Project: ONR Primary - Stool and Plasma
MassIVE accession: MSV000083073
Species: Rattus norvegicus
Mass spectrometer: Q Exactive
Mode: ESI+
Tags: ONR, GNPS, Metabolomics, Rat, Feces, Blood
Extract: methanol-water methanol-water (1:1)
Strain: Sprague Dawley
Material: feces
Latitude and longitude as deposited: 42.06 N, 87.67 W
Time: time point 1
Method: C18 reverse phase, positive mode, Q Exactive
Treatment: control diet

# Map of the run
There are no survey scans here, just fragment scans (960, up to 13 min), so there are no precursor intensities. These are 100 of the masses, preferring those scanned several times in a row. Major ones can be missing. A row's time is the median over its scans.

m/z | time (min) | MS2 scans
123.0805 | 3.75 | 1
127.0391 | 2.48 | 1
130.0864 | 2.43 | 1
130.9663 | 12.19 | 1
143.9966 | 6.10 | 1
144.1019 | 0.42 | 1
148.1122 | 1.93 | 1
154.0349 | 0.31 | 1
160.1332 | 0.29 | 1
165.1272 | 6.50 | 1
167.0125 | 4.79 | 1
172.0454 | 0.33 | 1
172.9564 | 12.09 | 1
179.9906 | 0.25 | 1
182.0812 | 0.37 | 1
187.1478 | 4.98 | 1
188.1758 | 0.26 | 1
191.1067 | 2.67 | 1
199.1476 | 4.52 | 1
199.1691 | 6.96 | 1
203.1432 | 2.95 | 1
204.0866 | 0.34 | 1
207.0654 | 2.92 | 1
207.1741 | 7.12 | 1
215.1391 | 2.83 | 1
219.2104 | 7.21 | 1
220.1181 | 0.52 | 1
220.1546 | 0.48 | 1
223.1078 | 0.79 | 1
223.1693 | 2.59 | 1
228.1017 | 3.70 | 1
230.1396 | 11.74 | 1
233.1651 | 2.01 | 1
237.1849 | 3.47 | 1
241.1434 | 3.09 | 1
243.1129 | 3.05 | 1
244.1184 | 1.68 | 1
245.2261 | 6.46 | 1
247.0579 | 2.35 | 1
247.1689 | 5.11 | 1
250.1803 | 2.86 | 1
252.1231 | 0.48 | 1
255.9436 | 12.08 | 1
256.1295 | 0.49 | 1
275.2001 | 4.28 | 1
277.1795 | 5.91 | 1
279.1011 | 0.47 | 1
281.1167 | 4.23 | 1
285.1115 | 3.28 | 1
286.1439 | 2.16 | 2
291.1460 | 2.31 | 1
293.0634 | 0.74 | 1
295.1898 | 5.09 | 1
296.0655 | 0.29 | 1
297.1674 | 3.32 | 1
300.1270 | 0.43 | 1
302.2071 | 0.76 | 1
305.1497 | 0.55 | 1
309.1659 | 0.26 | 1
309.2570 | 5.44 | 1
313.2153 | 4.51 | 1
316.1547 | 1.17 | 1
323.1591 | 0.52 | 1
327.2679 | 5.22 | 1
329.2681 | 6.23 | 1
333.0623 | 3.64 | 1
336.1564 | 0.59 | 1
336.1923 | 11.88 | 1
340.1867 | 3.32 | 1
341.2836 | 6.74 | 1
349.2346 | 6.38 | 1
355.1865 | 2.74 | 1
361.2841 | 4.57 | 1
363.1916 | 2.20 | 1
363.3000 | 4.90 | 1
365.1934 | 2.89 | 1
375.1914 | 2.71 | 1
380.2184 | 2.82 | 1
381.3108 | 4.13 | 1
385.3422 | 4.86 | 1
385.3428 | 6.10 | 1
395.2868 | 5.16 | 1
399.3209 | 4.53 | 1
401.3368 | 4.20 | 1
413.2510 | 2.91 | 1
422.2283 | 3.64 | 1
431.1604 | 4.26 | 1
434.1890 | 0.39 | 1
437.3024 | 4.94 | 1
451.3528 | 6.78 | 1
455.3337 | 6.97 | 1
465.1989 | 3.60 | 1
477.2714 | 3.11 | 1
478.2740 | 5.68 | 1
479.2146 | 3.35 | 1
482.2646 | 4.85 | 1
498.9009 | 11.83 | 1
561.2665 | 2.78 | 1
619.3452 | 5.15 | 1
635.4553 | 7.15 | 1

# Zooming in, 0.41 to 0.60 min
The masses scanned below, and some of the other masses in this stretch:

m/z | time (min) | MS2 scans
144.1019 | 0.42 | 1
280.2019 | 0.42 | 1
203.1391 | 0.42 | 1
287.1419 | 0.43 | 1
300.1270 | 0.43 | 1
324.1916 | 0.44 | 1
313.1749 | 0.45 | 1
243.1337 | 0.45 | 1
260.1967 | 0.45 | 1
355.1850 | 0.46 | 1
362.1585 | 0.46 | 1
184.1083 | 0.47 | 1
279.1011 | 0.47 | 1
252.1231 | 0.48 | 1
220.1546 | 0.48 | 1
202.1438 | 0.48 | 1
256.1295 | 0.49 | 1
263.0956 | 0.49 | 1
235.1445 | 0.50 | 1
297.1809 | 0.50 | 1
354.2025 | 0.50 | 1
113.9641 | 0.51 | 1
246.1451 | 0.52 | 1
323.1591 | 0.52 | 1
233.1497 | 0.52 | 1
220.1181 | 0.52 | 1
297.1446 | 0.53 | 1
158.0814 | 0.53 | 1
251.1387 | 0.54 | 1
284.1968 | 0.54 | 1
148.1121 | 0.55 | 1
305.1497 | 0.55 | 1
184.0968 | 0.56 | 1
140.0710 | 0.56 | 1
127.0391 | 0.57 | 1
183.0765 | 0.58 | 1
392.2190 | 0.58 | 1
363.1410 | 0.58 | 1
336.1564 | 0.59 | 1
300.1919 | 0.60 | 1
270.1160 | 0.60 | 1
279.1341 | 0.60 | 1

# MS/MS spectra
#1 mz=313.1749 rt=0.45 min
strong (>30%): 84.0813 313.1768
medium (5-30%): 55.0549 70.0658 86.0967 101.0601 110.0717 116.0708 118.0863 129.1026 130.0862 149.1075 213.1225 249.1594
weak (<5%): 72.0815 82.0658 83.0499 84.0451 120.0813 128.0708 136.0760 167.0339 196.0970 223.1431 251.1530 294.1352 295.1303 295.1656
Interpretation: Mass differences fit CH2O2 + H2O to 249.1594. Formula candidates: C15H25N2O5+ 0.86. Top candidate: [M+H]+ of C15H24N2O5. Assuming C15H25N2O5+: assigned product ions: 295.1656 C15H23N2O4+, 249.1594 C14H21N2O2+, 196.0970 C10H14NO3+, 167.0339 C8H7O4+, 149.1075 C9H13N2+, 136.0760 C8H10NO+, 130.0862 C6H12NO2+, 129.1026 C6H13N2O+, 128.0708 C6H10NO2+, 120.0813 C8H10N+, 118.0863 C5H12NO2+, 116.0708 C5H10NO2+, 101.0601 C5H9O2+, 86.0967 C5H12N+, 84.0813 C5H10N+, 84.0451 C4H6NO+, 83.0499 C5H7O+, 82.0658 C5H8N+, 72.0815 C4H10N+, 70.0658 C4H8N+, 55.0549 C4H7+. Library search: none.

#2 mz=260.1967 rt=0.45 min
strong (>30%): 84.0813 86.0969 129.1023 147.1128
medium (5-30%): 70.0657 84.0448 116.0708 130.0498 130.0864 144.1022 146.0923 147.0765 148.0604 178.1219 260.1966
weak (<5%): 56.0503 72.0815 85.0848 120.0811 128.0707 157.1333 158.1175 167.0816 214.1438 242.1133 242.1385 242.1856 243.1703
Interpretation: Ion C12H26N3O3+, likely [M+H]+ of C12H25N3O3; structure open. Likely class: Carboxylic acids and derivatives.
Peaks: 56.0503 = C3H6N+ | 70.0657 = C4H8N+ loss of C8H18N2O3 | 72.0815 = C4H10N+ loss of C8H16N2O3 | 84.0448 = C4H6NO+ loss of C8H20N2O2 | 84.0813 = C5H10N+ loss of C7H16N2O3 | 86.0969 = C5H12N+ loss of C7H14N2O3 | 116.0708 = C5H10NO2+ loss of C7H16N2O | 128.0707 = C6H10NO2+ loss of C6H16N2O | 129.1023 = C6H13N2O+ loss of C6H13NO2 | 130.0498 = C5H8NO3+ loss of C7H18N2 | 130.0864 = C6H12NO2+ loss of C6H14N2O | 144.1022 = C7H14NO2+ loss of C5H12N2O | 146.0923 = C5H12N3O2+ loss of C7H14O | 147.0765 = C5H11N2O3+ loss of C7H15N | 147.1128 = C6H15N2O2+ loss of C6H11NO | 157.1333 = C8H17N2O+ loss of C4H9NO2 | 214.1438 = C11H20NO3+ loss of CH6N2 | 243.1703 = C12H23N2O3+ loss of NH3 | 260.1966 = precursor
Candidates for C12H25N3O3 [M+H]+, with the chance of each: isoleucyl-lysine, CCC(C)C(N)C(=O)NC(CCCCN)C(=O)O: 20% | leucyllysine, CC(C)CC(N)C(=O)NC(CCCCN)C(=O)O: 12% | something else: 68%

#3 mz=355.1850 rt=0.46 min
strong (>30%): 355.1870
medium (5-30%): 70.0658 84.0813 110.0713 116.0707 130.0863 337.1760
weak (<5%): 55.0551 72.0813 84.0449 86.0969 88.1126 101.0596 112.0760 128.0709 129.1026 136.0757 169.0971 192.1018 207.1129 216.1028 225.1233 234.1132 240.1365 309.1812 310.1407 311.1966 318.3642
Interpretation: Ion C17H27N2O6+, likely [M+H]+ of C17H26N2O6; structure open. Likely class: Carboxylic acids and derivatives.
Peaks: 55.0551 = C4H7+ | 70.0658 = C4H8N+ | 72.0813 = C4H10N+ | 84.0449 = C4H6NO+ | 84.0813 = C5H10N+ | 86.0969 = C5H12N+ | 88.1126 = C5H14N+ | 101.0596 = C5H9O2+ | 112.0760 = C6H10NO+ | 116.0707 = C5H10NO2+ | 128.0709 = C6H10NO2+ | 129.1026 = C6H13N2O+ | 130.0863 = C6H12NO2+ | 136.0757 = C8H10NO+ | 169.0971 = C8H13N2O2+ loss of C9H14O4 | 192.1018 = C11H14NO2+ loss of C6H13NO4 | 207.1129 = C11H15N2O2+ loss of C6H12O4 | 225.1233 = C11H17N2O3+ loss of C6H10O3 | 234.1132 = C13H16NO3+ loss of C4H11NO3 | 309.1812 = C16H25N2O4+ loss of CH2O2 | 311.1966 = C16H27N2O4+ loss of CO2 | 337.1760 = C17H25N2O5+ loss of H2O | 355.1870 = precursor

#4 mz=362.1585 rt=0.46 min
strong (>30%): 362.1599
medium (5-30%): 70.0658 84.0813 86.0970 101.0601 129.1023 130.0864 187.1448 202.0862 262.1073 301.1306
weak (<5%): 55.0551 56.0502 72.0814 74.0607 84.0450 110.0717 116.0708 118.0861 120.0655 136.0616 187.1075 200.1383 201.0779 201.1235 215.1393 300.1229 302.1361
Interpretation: Ion formula probably C19H24NO6+. A better scan would help confirm this.
Peaks: 55.0551 = C4H7+ | 56.0502 = C3H6N+ | 70.0658 = C4H8N+ | 72.0814 = C4H10N+ | 74.0607 = C3H8NO+ | 84.0450 = C4H6NO+ | 84.0813 = C5H10N+ | 86.0970 = C5H12N+ | 101.0601 = C5H9O2+ | 116.0708 = C5H10NO2+ | 118.0861 = C5H12NO2+ | 120.0655 = C4H10NO3+ | 130.0864 = C6H12NO2+ | 136.0616 = C4H10NO4+ | 201.0779 = C12H11NO2+• | 202.0862 = C12H12NO2+ loss of C7H12O4 | 262.1073 = C14H16NO4+ loss of C5H8O2 | 300.1229 = C17H18NO4+ loss of C2H6O2 | 301.1306 = C17H19NO4+• | 362.1599 = precursor

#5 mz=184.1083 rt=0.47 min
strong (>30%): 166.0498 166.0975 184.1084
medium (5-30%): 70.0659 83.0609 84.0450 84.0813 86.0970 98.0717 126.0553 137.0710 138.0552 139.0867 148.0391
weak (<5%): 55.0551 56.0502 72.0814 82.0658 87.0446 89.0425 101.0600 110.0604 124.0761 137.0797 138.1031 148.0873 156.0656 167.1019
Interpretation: Ion C8H14N3O2+, likely [M+H]+ of C8H13N3O2; structure open.
Peaks: 70.0659 = C4H8N+ loss of C4H6N2O2 | 72.0814 = C4H10N+ loss of C4H4N2O2 | 83.0609 = C4H7N2+ loss of C4H7NO2 | 84.0450 = C4H6NO+ loss of C4H8N2O | 84.0813 = C5H10N+ loss of C3H4N2O2 | 86.0970 = C5H12N+ loss of C3H2N2O2 | 98.0717 = C4H8N3+ loss of C4H6O2 | 126.0553 = C6H8NO2+ loss of C2H6N2 | 137.0710 = C7H9N2O+ loss of CH5NO | 138.0552 = C7H8NO2+ loss of CH6N2 | 139.0867 = C7H11N2O+ loss of CH3NO | 166.0975 = C8H12N3O+ loss of H2O | 184.1084 = precursor

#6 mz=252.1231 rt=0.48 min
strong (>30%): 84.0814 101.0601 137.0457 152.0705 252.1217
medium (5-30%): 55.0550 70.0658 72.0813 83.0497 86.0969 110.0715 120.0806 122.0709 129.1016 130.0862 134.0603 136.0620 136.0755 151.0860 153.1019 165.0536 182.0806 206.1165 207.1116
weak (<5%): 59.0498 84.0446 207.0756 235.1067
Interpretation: Mass differences fit C5H8O4 to 120.0806. Small ions: 136.0620 C5H6N5+, 122.0709 C6H8N3+, 120.0806 C8H10N+, 110.0715 C5H8N3+, 101.0601 C5H9O2+, 86.0969 C5H12N+, 84.0814 C5H10N+, 84.0446 C4H6NO+, 83.0497 C5H7O+, 72.0813 C4H10N+, 70.0658 C4H8N+, 59.0498 C3H7O+, 55.0550 C4H7+. No confident formula. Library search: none.

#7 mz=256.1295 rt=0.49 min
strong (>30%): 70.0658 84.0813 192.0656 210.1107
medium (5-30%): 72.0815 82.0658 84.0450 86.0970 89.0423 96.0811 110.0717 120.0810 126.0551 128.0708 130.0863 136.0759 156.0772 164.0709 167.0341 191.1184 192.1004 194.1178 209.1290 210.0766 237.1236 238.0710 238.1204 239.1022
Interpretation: Mass differences fit H2O to 238.1204, C6H10O4 to 110.0717. Small ions: 156.0772 C6H10N3O2+, 136.0759 C8H10NO+, 128.0708 C6H10NO2+, 126.0551 C6H8NO2+, 120.0810 C8H10N+, 96.0811 C6H10N+, 86.0970 C5H12N+, 84.0813 C5H10N+, 84.0450 C4H6NO+, 82.0658 C5H8N+, 72.0815 C4H10N+, 70.0658 C4H8N+. No confident formula. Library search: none.

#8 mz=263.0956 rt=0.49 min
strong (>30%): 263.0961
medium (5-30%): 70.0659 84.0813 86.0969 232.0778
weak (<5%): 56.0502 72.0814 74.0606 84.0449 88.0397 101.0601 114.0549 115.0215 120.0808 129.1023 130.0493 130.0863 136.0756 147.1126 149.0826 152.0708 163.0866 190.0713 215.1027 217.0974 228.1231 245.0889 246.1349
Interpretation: [M+H]+ of C12H14N4OS, probably Thiochrome, CC1=C(CCO)SC2=Nc3nc(C)ncc3CN21. A better scan would help confirm this.
Peaks: 56.0502 = C3H6N+ | 70.0659 = C4H8N+ loss of C8H7N3OS | 72.0814 = C4H10N+ loss of C8H5N3OS | 74.0606 = C3H8NO+ loss of C9H7N3S | 84.0449 = C4H6NO+ loss of C8H9N3S | 84.0813 = C5H10N+ loss of C7H5N3OS | 115.0215 = C5H7OS+ loss of C7H8N4 | 120.0808 = C8H10N+ loss of C4H5N3OS | 136.0756 = C8H10NO+ loss of C4H5N3S | 149.0826 = C7H9N4+ loss of C5H6OS | 163.0866 = C9H11N2O+ loss of C3H4N2S | 232.0778 = C11H12N4S+• | 263.0961 = precursor
Candidates for C12H14N4OS [M+H]+, with the chance of each: Thiochrome, CC1=C(CCO)SC2=Nc3nc(C)ncc3CN21: 87% | something else: 13%

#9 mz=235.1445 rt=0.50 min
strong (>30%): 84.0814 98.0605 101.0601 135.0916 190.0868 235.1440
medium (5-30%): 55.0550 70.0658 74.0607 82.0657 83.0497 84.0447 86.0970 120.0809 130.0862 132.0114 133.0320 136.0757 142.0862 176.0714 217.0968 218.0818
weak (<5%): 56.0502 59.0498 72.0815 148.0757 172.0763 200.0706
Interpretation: Ion formula probably C13H19N2O2+. This spectrum alone may not be enough to confirm it.
Peaks: 55.0550 = C4H7+ loss of C9H12N2O2 | 56.0502 = C3H6N+ loss of C10H13NO2 | 59.0498 = C3H7O+ loss of C10H12N2O | 70.0658 = C4H8N+ loss of C9H11NO2 | 72.0815 = C4H10N+ loss of C9H9NO2 | 74.0607 = C3H8NO+ loss of C10H11NO | 82.0657 = C5H8N+ loss of C8H11NO2 | 83.0497 = C5H7O+ loss of C8H12N2O | 84.0447 = C4H6NO+ loss of C9H13NO | 84.0814 = C5H10N+ loss of C8H9NO2 | 86.0970 = C5H12N+ loss of C8H7NO2 | 98.0605 = C5H8NO+ loss of C8H11NO | 101.0601 = C5H9O2+ loss of C8H10N2 | 120.0809 = C8H10N+ loss of C5H9NO2 | 130.0862 = C6H12NO2+ loss of C7H7N | 135.0916 = C8H11N2+ loss of C5H8O2 | 136.0757 = C8H10NO+ loss of C5H9NO | 142.0862 = C7H12NO2+ loss of C6H7N | 148.0757 = C9H10NO+ loss of C4H9NO | 172.0763 = C11H10NO+ | 176.0714 = C10H10NO2+ loss of C3H9N | 190.0868 = C11H12NO2+ loss of C2H7N | 235.1440 = precursor

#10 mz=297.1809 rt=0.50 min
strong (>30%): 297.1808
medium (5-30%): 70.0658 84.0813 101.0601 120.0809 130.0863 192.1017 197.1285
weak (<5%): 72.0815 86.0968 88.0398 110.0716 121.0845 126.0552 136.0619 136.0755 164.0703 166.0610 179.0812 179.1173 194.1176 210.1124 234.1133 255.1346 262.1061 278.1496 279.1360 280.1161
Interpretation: Ion formula probably C15H25N2O4+.
Peaks: 70.0658 = C4H8N+ | 72.0815 = C4H10N+ | 84.0813 = C5H10N+ | 86.0968 = C5H12N+ | 88.0398 = C3H6NO2+ | 101.0601 = C5H9O2+ loss of C10H16N2O2 | 120.0809 = C8H10N+ loss of C7H15NO4 | 126.0552 = C6H8NO2+ loss of C9H17NO2 | 130.0863 = C6H12NO2+ loss of C9H13NO2 | 136.0755 = C8H10NO+ loss of C7H15NO3 | 164.0703 = C9H10NO2+ loss of C6H15NO2 | 179.0812 = C9H11N2O2+ loss of C6H14O2 | 179.1173 = C10H15N2O+ loss of C5H10O3 | 192.1017 = C11H14NO2+ loss of C4H11NO2 | 194.1176 = C11H16NO2+ loss of C4H9NO2 | 197.1285 = C10H17N2O2+ loss of C5H8O2 | 210.1124 = C11H16NO3+ loss of C4H9NO | 234.1133 = C13H16NO3+ | 255.1346 = C12H19N2O4+ loss of C3H6 | 297.1808 = precursor

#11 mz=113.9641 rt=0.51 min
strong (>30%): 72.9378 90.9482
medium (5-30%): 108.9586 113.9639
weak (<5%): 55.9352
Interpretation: Likely iron adduct ion: FeC2H4NO+.

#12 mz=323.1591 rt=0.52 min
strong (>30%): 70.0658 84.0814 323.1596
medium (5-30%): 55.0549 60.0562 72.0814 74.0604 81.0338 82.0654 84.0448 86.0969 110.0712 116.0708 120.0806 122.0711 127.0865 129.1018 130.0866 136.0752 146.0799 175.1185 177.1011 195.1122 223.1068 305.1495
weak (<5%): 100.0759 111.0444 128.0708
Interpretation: Ion formula probably C16H23N2O5+. This ion alone may not settle the call.
Peaks: 55.0549 = C4H7+ | 70.0658 = C4H8N+ | 72.0814 = C4H10N+ | 74.0604 = C3H8NO+ | 81.0338 = C5H5O+ | 82.0654 = C5H8N+ | 84.0448 = C4H6NO+ | 84.0814 = C5H10N+ | 86.0969 = C5H12N+ | 100.0759 = C5H10NO+ | 111.0444 = C6H7O2+ | 116.0708 = C5H10NO2+ | 120.0806 = C8H10N+ | 127.0865 = C6H11N2O+ loss of C10H12O4 | 128.0708 = C6H10NO2+ loss of C10H13NO3 | 129.1018 = C6H13N2O+ loss of C10H10O4 | 130.0866 = C6H12NO2+ loss of C10H11NO3 | 136.0752 = C8H10NO+ loss of C8H13NO4 | 305.1495 = C16H21N2O4+ loss of H2O | 323.1596 = precursor

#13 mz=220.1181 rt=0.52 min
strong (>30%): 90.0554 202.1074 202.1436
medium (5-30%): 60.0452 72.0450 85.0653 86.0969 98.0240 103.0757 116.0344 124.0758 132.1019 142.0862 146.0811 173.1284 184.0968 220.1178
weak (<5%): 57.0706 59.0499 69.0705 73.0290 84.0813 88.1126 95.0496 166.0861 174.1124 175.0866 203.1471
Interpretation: [M+H]+ of C9H17NO5, probably pantothenic acid, CC(C)(CO)C(O)C(=O)NCCC(=O)O.
Peaks: 60.0452 = C2H6NO+ loss of C7H12O4 | 72.0450 = C3H6NO+ loss of C6H12O4 | 85.0653 = C5H9O+ loss of C4H9NO4 | 86.0969 = C5H12N+ loss of C4H6O5 | 90.0554 = C3H8NO2+ loss of C6H10O3 | 98.0240 = C4H4NO2+ | 103.0757 = C5H11O2+ (piece *C(O)C(C)(C)CO) | 116.0344 = C4H6NO3+ (piece *C(=O)NCCC(=O)O) | 124.0758 = C7H10NO+ | 132.1019 = C6H14NO2+ loss of C3H4O3 | 142.0862 = C7H12NO2+ loss of C2H6O3 | 146.0811 = C6H12NO3+ (piece *NC(=O)C(O)C(C)(C)CO) | 184.0968 = C9H14NO3+ loss of 2 H2O | 202.1074 = C9H16NO4+ loss of H2O | 220.1178 = precursor
Candidates for C9H17NO5 [M+H]+, with the chance of each: pantothenic acid, CC(C)(CO)C(O)C(=O)NCCC(=O)O: 84% | something else: 16%

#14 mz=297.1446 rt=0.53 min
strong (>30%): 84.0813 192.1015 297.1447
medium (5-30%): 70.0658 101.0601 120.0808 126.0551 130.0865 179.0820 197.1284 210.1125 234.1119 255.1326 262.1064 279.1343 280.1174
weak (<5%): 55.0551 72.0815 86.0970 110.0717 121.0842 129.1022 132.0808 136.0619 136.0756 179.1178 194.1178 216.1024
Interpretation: Ion C14H21N2O5+, likely [M+H]+ of C14H20N2O5; structure open. Likely class: Carboxylic acids and derivatives. A better scan would help confirm this.
Peaks: 55.0551 = C4H7+ | 70.0658 = C4H8N+ | 72.0815 = C4H10N+ | 84.0813 = C5H10N+ | 86.0970 = C5H12N+ | 101.0601 = C5H9O2+ loss of C9H12N2O3 | 120.0808 = C8H10N+ loss of C6H11NO5 | 126.0551 = C6H8NO2+ loss of C8H13NO3 | 129.1022 = C6H13N2O+ loss of C8H8O4 | 130.0865 = C6H12NO2+ loss of C8H9NO3 | 132.0808 = C9H10N+ loss of C5H11NO5 | 136.0756 = C8H10NO+ loss of C6H11NO4 | 179.0820 = C9H11N2O2+ loss of C5H10O3 | 179.1178 = C10H15N2O+ loss of C4H6O4 | 192.1015 = C11H14NO2+ loss of C3H7NO3 | 194.1178 = C11H16NO2+ loss of C3H5NO3 | 197.1284 = C10H17N2O2+ loss of C4H4O3 | 210.1125 = C11H16NO3+ loss of C3H5NO2 | 216.1024 = C13H14NO2+ | 234.1119 = C13H16NO3+ loss of CH5NO2 | 279.1343 = C14H19N2O4+ loss of H2O | 280.1174 = C14H18NO5+ loss of NH3 | 297.1447 = precursor
Candidates for C14H20N2O5 [M+H]+, with the chance of each: CC(=O)NC(CCCCn1cc(O)c(=O)cc1C)C(=O)O (in silico): 7% | CC(=O)NC(CCCCn1ccc(=O)c(O)c1C)C(=O)O (in silico): 3% | something else: 90%

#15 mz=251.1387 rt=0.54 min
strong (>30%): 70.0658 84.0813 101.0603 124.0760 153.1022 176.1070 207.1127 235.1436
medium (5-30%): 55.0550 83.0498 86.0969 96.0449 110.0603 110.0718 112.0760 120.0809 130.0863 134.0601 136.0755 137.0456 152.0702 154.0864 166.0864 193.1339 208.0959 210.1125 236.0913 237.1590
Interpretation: Ion formula probably C13H19N2O3+.
Peaks: 55.0550 = C4H7+ loss of C9H12N2O3 | 70.0658 = C4H8N+ loss of C9H11NO3 | 83.0498 = C5H7O+ loss of C8H12N2O2 | 84.0813 = C5H10N+ loss of C8H9NO3 | 86.0969 = C5H12N+ loss of C8H7NO3 | 96.0449 = C5H6NO+ loss of C8H13NO2 | 101.0603 = C5H9O2+ loss of C8H10N2O | 110.0603 = C6H8NO+ loss of C7H11NO2 | 112.0760 = C6H10NO+ loss of C7H9NO2 | 120.0809 = C8H10N+ loss of C5H9NO3 | 124.0760 = C7H10NO+ loss of C6H9NO2 | 130.0863 = C6H12NO2+ loss of C7H7NO | 134.0601 = C8H8NO+ loss of C5H11NO2 | 136.0755 = C8H10NO+ loss of C5H9NO2 | 152.0702 = C8H10NO2+ loss of C5H9NO | 153.1022 = C8H13N2O+ loss of C5H6O2 | 154.0864 = C8H12NO2+ loss of C5H7NO | 166.0864 = C9H12NO2+ loss of C4H7NO | 176.1070 = C11H14NO+ loss of C2H5NO2 | 193.1339 = C11H17N2O+ loss of C2H2O2 | 207.1127 = C11H15N2O2+ loss of C2H4O | 210.1125 = C11H16NO3+ loss of C2H3N

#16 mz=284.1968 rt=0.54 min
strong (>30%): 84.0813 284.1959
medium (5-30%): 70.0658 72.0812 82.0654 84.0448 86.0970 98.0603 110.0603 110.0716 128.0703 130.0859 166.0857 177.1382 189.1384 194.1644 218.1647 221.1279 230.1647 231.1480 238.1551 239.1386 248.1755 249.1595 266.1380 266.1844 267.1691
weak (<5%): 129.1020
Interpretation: Ion formula probably C14H26N3O3+. A better scan would help confirm this.
Peaks: 70.0658 = C4H8N+ | 72.0812 = C4H10N+ | 82.0654 = C5H8N+ | 84.0448 = C4H6NO+ | 84.0813 = C5H10N+ | 86.0970 = C5H12N+ loss of C9H14N2O3 | 98.0603 = C5H8NO+ loss of C9H18N2O2 | 110.0603 = C6H8NO+ loss of C8H18N2O2 | 110.0716 = C5H8N3+ loss of C9H18O3 | 128.0703 = C6H10NO2+ loss of C8H16N2O | 129.1020 = C6H13N2O+ loss of C8H13NO2 | 130.0859 = C6H12NO2+ loss of C8H14N2O | 166.0857 = C9H12NO2+ loss of C5H14N2O | 177.1382 = C11H17N2+ loss of C3H9NO3 | 189.1384 = C12H17N2+ | 218.1647 = C13H20N3+ | 221.1279 = C12H17N2O2+ | 230.1647 = C14H20N3+ loss of 3 H2O | 238.1551 = C12H20N3O2+ loss of C2H6O | 239.1386 = C12H19N2O3+ loss of C2H7N | 248.1755 = C14H22N3O+ loss of 2 H2O | 249.1595 = C14H21N2O2+ loss of H2O + NH3 | 284.1959 = precursor

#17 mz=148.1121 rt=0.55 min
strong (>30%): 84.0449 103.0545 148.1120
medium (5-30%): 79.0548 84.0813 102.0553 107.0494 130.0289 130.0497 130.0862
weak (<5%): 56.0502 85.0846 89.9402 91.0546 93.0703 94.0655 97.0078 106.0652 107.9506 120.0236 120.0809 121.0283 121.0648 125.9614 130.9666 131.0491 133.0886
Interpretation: Ion formula probably C10H14N+. This spectrum alone may not be enough to confirm it.

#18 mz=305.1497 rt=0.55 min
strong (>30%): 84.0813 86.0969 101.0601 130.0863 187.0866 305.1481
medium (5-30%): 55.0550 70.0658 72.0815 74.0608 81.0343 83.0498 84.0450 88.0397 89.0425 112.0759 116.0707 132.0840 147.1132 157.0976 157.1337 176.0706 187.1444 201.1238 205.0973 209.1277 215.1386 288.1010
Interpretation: Formula candidates: C16H21N2O4+ 0.59. Top candidate: [M+H]+ of C16H20N2O4. Assuming C16H21N2O4+: assigned ions: 205.0973 C11H13N2O2+, 201.1238 C9H17N2O3+, 187.0866 C11H11N2O+, 176.0706 C10H10NO2+, 157.1337 C8H17N2O+, 157.0976 C7H13N2O2+, 147.1132 C6H15N2O2+, 130.0863 C6H12NO2+, 116.0707 C5H10NO2+, 112.0759 C6H10NO+, 101.0601 C5H9O2+, 88.0397 C3H6NO2+, 86.0969 C5H12N+, 84.0813 C5H10N+, 84.0450 C4H6NO+, 83.0498 C5H7O+, 81.0343 C5H5O+, 74.0608 C3H8NO+, 72.0815 C4H10N+, 70.0658 C4H8N+, 55.0550 C4H7+. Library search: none.

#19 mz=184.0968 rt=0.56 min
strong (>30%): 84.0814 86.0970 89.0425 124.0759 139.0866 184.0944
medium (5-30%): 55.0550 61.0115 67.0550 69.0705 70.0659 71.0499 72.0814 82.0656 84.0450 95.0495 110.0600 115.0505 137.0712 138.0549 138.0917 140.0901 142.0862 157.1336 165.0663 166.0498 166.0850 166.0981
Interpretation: Elutes with scan 13, and together they fit one molecule, C9H17NO5, as [M+H]+ there and [M+H-2H2O]+ here. Going by this scan only: Mass differences fit C2H2O to 142.0862, CH2O2 to 138.0917, C2H4O2 to 124.0759. Small ions: 138.0917 C8H12NO+, 137.0712 C7H9N2O+, 124.0759 C7H10NO+, 115.0505 C4H7N2O2+, 95.0495 C6H7O+, 86.0970 C5H12N+, 84.0814 C5H10N+, 84.0450 C4H6NO+, 82.0656 C5H8N+, 72.0814 C4H10N+, 71.0499 C4H7O+, 70.0659 C4H8N+, 69.0705 C5H9+, 67.0550 C5H7+, 55.0550 C4H7+. No confident formula. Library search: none.

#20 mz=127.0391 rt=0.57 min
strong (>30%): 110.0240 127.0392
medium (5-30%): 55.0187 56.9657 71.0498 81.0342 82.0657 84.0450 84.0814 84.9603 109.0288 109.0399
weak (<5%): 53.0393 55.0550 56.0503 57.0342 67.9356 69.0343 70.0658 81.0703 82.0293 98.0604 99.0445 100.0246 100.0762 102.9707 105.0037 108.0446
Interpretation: Mass differences fit H2O to 109.0288, CO to 99.0445, CH2O2 to 81.0342. Small ions: 109.0288 C6H5O2+, 99.0445 C5H7O2+, 82.0293 C4H4NO+, 81.0342 C5H5O+, 71.0498 C4H7O+, 69.0343 C4H5O+, 57.0342 C3H5O+, 55.0550 C4H7+, 55.0187 C3H3O+, 53.0393 C4H5+. No confident formula. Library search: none.

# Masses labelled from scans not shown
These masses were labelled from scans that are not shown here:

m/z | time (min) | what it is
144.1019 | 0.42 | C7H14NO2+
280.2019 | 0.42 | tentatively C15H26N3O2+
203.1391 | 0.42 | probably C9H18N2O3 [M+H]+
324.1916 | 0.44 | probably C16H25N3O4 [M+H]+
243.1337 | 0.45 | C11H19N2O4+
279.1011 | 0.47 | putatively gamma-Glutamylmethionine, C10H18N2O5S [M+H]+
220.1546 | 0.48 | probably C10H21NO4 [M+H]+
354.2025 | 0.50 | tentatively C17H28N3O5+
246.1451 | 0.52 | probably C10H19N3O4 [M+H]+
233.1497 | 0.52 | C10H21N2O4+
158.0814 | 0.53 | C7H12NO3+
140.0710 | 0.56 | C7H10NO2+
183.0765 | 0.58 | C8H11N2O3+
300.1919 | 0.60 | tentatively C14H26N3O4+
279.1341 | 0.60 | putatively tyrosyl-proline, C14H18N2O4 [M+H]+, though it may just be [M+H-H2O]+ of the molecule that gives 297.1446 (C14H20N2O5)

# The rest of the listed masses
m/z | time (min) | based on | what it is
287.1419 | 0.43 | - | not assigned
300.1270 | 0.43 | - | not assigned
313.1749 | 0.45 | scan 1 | not assigned
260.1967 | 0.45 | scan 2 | probably C12H25N3O3 [M+H]+
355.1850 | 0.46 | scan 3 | probably C17H26N2O6 [M+H]+
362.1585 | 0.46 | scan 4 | tentatively C19H24NO6+
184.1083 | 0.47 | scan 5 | probably C8H13N3O2 [M+H]+
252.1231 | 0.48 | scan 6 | not assigned
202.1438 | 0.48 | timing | probably [M+H-H2O]+ of the molecule that gives 220.1546 (C10H21NO4)
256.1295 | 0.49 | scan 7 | not assigned
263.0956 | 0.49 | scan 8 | likely Thiochrome, C12H14N4OS [M+H]+
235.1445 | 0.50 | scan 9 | tentatively C13H19N2O2+
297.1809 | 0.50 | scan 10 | tentatively C15H25N2O4+
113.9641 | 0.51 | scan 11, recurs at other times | probably an iron adduct ion (perhaps background, or a peak's tail)
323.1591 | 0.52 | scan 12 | tentatively C16H23N2O5+
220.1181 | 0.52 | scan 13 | likely pantothenic acid, C9H17NO5 [M+H]+
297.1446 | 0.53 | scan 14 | probably C14H20N2O5 [M+H]+
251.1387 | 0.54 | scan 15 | tentatively C13H19N2O3+
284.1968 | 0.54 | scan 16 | tentatively C14H26N3O3+
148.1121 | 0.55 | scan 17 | tentatively C10H14N+
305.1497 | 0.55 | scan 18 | not assigned
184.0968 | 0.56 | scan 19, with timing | probably [M+H-2H2O]+ of the molecule that gives 220.1181 (likely pantothenic acid)
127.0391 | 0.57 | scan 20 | not assigned
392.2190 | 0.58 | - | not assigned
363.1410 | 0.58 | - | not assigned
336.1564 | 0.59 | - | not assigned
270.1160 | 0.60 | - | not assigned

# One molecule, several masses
- At 0.48 min, 2 masses probably come from one molecule, C10H21NO4: 220.1546 [M+H]+ and 202.1438 [M+H-H2O]+.
- At 0.52 min, 2 masses probably come from one molecule, likely pantothenic acid (C9H17NO5): 220.1181 [M+H]+ and 184.0968 [M+H-2H2O]+.